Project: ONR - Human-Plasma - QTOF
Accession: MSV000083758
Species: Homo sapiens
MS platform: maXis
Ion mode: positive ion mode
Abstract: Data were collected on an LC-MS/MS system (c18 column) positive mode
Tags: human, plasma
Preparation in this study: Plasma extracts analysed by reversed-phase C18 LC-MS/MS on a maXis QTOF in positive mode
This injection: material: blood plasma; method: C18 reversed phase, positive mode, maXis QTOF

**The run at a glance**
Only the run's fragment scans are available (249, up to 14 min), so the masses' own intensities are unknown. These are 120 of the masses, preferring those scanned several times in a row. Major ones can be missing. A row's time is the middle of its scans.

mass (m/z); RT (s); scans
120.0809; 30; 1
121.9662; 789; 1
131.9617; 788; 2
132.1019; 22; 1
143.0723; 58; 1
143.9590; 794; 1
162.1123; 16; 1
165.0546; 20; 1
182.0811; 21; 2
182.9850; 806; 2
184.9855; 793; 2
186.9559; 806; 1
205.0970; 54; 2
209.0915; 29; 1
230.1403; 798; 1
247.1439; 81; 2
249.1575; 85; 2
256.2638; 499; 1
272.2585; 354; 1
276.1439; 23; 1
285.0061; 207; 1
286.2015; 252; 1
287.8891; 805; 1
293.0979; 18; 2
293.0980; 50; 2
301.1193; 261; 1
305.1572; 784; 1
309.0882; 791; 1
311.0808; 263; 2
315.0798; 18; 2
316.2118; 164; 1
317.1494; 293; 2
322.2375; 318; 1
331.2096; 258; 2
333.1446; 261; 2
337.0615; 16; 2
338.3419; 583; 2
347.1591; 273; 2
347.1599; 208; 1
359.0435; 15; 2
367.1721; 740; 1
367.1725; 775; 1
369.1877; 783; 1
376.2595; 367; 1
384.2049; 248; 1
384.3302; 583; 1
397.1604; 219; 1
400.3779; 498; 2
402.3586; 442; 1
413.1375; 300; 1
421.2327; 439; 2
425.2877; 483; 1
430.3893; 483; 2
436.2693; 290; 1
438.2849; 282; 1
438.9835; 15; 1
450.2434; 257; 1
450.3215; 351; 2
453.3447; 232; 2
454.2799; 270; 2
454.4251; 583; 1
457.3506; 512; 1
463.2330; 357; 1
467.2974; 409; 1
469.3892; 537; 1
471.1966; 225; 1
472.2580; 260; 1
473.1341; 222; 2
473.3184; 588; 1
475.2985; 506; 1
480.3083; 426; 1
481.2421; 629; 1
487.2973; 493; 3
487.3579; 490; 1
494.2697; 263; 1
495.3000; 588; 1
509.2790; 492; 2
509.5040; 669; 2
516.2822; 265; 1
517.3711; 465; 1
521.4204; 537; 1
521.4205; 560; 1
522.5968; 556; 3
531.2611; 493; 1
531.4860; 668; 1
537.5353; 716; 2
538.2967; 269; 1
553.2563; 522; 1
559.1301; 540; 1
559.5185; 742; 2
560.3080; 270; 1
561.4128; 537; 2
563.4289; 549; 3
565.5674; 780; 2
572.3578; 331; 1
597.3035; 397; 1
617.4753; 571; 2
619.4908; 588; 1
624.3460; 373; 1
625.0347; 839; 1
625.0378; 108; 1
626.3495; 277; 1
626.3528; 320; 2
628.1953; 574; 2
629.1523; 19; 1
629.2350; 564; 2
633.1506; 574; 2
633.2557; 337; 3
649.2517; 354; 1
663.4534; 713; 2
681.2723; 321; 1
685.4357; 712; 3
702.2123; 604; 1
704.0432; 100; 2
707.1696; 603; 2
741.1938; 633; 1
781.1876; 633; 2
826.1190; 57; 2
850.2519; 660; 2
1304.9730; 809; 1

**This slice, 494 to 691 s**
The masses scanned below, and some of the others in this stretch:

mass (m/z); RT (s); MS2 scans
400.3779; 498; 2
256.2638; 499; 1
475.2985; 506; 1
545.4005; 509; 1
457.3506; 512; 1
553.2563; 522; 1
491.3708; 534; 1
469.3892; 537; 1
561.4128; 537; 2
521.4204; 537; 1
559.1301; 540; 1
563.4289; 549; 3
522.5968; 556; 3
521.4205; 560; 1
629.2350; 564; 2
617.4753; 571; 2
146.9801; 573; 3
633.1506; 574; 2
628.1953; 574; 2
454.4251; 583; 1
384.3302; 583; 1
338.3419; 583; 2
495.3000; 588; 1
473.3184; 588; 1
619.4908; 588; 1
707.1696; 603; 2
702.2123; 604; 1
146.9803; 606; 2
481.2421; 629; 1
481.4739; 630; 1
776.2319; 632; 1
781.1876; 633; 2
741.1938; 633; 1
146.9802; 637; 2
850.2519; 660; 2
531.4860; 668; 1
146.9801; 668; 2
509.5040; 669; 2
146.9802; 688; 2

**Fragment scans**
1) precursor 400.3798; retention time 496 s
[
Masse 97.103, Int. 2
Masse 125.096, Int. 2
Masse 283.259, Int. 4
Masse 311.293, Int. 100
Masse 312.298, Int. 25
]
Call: Tentative composition C24H50NO3+.

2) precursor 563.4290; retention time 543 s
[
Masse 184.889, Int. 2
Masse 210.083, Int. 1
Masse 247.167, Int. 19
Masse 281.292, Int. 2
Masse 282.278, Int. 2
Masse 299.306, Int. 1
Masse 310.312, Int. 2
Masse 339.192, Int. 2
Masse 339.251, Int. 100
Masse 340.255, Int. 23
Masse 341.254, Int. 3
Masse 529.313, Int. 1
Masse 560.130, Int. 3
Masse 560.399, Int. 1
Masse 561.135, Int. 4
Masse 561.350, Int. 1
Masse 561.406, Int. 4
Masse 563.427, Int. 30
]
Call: Tentative composition C32H60NaO6+. A better scan would help confirm this.
Annotated peaks:
- 247.167 C14H24NaO2+
- 339.251 C18H36NaO4+
- 563.427 C32H60NaO6+ precursor

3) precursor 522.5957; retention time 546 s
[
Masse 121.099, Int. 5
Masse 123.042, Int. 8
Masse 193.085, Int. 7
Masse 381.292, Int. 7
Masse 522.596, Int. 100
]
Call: Tentative composition C36H76N+. A better scan would help confirm this.

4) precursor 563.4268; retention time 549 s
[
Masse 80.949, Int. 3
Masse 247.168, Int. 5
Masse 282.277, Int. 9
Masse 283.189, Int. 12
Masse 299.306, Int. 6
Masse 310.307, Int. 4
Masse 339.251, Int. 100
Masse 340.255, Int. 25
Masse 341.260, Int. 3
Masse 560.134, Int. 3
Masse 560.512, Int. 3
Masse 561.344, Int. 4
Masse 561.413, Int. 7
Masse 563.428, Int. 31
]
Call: Tentative composition C32H60NaO6+. A better scan would help confirm this.
Annotated peaks:
- 247.168 C14H24NaO2+
- 283.189 C14H28NaO4+
- 339.251 C18H36NaO4+
- 563.428 C32H60NaO6+ precursor

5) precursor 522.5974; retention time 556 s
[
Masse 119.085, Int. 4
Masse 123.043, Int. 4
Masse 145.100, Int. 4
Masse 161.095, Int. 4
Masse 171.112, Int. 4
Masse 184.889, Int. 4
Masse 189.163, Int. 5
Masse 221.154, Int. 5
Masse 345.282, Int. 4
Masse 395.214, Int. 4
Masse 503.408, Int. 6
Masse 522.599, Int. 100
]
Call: Tentative composition C36H76N+.

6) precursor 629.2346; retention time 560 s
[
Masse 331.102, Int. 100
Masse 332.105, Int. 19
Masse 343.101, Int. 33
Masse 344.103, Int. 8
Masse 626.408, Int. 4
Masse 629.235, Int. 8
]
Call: Ranked ion formulas (unconfirmed): C34H38NaO10+ 0.21.

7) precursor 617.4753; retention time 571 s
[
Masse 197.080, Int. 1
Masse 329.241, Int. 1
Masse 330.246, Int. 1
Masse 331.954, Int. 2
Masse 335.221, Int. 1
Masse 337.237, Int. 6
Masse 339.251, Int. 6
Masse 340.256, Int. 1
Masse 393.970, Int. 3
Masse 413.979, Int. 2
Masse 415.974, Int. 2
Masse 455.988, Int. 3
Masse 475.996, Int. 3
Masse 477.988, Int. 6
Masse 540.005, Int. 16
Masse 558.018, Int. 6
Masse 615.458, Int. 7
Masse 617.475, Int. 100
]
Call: Tentative composition C36H66NaO6+. A better scan would help confirm this.

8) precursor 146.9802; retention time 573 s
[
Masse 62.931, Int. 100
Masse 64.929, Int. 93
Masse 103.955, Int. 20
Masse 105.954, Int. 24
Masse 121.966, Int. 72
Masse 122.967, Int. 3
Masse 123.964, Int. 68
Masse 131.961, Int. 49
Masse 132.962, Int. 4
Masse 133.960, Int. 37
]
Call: Reads as inorganic or metal-containing ion.

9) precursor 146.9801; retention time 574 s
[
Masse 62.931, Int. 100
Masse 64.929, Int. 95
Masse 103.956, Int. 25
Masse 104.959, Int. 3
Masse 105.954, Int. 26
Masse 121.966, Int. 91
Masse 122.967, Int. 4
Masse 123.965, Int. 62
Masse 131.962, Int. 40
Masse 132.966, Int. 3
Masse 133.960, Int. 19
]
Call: Reads as inorganic or metal-containing ion.

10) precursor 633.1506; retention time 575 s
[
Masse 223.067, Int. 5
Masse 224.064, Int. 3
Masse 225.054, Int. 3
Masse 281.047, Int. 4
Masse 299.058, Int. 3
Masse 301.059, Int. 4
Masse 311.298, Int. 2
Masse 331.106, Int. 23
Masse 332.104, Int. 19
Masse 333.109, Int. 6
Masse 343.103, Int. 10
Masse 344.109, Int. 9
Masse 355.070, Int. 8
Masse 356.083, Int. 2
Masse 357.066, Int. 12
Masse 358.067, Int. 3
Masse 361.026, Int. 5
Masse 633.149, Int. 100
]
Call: Reads as siloxane background ion. A better scan would help confirm this.

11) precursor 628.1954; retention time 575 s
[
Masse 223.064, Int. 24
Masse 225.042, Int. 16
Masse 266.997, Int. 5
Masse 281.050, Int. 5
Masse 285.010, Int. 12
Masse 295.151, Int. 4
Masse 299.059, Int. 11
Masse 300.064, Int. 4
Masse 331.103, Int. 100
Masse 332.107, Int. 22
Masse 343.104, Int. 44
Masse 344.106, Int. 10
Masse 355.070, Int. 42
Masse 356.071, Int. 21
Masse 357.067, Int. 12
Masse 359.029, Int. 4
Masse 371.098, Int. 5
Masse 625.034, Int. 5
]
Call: Reads as siloxane background ion. A better scan would help confirm this.

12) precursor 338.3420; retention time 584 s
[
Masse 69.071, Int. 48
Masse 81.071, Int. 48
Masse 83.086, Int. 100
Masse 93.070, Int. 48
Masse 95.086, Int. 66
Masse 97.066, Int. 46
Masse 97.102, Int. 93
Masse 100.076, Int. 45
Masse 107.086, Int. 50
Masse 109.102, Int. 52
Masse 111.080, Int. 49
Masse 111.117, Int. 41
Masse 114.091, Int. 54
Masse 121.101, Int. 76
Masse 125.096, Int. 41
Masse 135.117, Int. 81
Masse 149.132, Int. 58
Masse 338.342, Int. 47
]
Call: Ion C22H44NO+, likely [M+H]+ of C22H43NO; structure open. Class: Fatty Acyls.
Annotated peaks:
- 69.071 C5H9+
- 81.071 C6H9+
- 83.086 C6H11+
- 93.070 C7H9+
- 95.086 C7H11+
- 97.102 C7H13+
- 100.076 C5H10NO+
- 107.086 C8H11+
- 109.102 C8H13+
- 111.080 C7H11O+
- 111.117 C8H15+
- 114.091 C6H12NO+
- 121.101 C9H13+
- 125.096 C8H13O+
- 135.117 C10H15+
- 149.132 C11H17+
- 338.342 C22H44NO+ precursor

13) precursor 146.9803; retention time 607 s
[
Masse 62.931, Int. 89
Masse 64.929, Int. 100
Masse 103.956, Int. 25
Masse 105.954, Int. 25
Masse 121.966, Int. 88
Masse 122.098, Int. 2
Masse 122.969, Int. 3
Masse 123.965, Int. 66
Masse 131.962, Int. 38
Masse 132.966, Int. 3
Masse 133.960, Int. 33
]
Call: Reads as inorganic or metal-containing ion.

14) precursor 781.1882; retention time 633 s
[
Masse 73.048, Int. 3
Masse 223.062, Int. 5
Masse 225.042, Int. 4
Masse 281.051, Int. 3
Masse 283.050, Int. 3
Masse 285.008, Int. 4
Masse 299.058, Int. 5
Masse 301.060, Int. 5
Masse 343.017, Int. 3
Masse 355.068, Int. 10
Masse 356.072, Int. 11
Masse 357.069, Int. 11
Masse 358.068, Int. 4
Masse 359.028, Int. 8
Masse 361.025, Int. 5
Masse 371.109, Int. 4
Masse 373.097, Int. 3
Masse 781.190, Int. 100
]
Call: No annotation.

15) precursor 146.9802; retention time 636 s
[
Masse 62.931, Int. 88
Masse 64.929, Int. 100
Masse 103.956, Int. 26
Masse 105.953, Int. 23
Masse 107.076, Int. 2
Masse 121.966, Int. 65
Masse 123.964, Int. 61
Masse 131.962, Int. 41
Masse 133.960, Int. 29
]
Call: Reads as inorganic or metal-containing ion.

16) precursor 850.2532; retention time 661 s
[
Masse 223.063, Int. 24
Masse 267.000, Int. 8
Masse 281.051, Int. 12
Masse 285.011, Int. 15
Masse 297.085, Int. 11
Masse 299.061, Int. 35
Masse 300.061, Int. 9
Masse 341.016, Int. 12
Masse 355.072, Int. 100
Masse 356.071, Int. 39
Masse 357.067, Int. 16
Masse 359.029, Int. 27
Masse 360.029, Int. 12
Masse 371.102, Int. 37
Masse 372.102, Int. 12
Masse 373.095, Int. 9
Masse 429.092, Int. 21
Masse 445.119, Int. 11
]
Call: No annotation.

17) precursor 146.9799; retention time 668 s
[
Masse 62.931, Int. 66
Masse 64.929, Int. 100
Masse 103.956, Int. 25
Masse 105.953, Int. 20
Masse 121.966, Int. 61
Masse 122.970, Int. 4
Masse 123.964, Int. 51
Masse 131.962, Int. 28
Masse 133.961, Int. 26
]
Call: Reads as inorganic or metal-containing ion.

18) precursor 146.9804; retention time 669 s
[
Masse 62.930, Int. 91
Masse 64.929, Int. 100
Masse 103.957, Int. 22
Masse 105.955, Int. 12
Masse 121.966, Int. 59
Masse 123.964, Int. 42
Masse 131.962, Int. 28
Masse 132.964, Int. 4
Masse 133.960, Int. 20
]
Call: Reads as inorganic or metal-containing ion.

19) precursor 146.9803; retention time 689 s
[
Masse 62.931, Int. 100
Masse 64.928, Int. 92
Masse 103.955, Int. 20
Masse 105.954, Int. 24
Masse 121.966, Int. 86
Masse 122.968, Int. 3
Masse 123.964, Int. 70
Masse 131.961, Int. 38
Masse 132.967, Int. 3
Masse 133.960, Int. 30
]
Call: Reads as inorganic or metal-containing ion.

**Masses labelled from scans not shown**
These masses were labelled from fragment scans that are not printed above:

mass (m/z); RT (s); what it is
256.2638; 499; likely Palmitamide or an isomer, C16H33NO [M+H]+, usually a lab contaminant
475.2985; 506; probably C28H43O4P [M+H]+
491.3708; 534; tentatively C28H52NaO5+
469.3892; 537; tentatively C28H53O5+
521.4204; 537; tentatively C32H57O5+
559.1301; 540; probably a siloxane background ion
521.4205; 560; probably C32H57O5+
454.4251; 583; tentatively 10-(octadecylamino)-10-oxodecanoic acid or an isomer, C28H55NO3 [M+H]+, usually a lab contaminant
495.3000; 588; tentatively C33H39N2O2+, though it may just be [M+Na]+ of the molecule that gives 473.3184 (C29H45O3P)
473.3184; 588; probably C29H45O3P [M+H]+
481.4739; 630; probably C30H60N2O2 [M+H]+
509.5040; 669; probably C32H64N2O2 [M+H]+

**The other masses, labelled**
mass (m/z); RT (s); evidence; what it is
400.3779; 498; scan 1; tentatively C24H50NO3+
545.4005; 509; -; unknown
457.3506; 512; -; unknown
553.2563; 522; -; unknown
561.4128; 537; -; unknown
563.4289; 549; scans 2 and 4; tentatively C32H60NaO6+
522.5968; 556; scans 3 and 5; tentatively C36H76N+
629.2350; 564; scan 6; unknown
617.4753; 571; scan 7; tentatively C36H66NaO6+
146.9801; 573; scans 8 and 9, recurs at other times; probably an inorganic or metal-containing ion (perhaps background, or a peak's tail)
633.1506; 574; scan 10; probably a siloxane background ion
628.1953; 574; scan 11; probably a siloxane background ion
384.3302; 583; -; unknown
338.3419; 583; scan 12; probably C22H43NO [M+H]+
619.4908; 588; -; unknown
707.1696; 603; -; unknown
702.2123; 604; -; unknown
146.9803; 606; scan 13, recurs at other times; probably an inorganic or metal-containing ion (perhaps background, or a peak's tail)
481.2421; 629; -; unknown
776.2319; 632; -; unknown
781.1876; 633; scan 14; unknown
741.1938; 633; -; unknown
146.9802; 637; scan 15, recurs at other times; probably an inorganic or metal-containing ion (perhaps background, or a peak's tail)
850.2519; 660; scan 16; unknown
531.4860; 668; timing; probably [M+Na]+ of the molecule that gives 509.5040 (C32H64N2O2)
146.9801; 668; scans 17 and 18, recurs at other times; probably an inorganic or metal-containing ion (perhaps background, or a peak's tail)
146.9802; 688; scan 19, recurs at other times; probably an inorganic or metal-containing ion (perhaps background, or a peak's tail)

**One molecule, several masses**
- At 669 s, 2 masses probably come from one molecule, C32H64N2O2: 509.5040 [M+H]+ and 531.4860 [M+Na]+.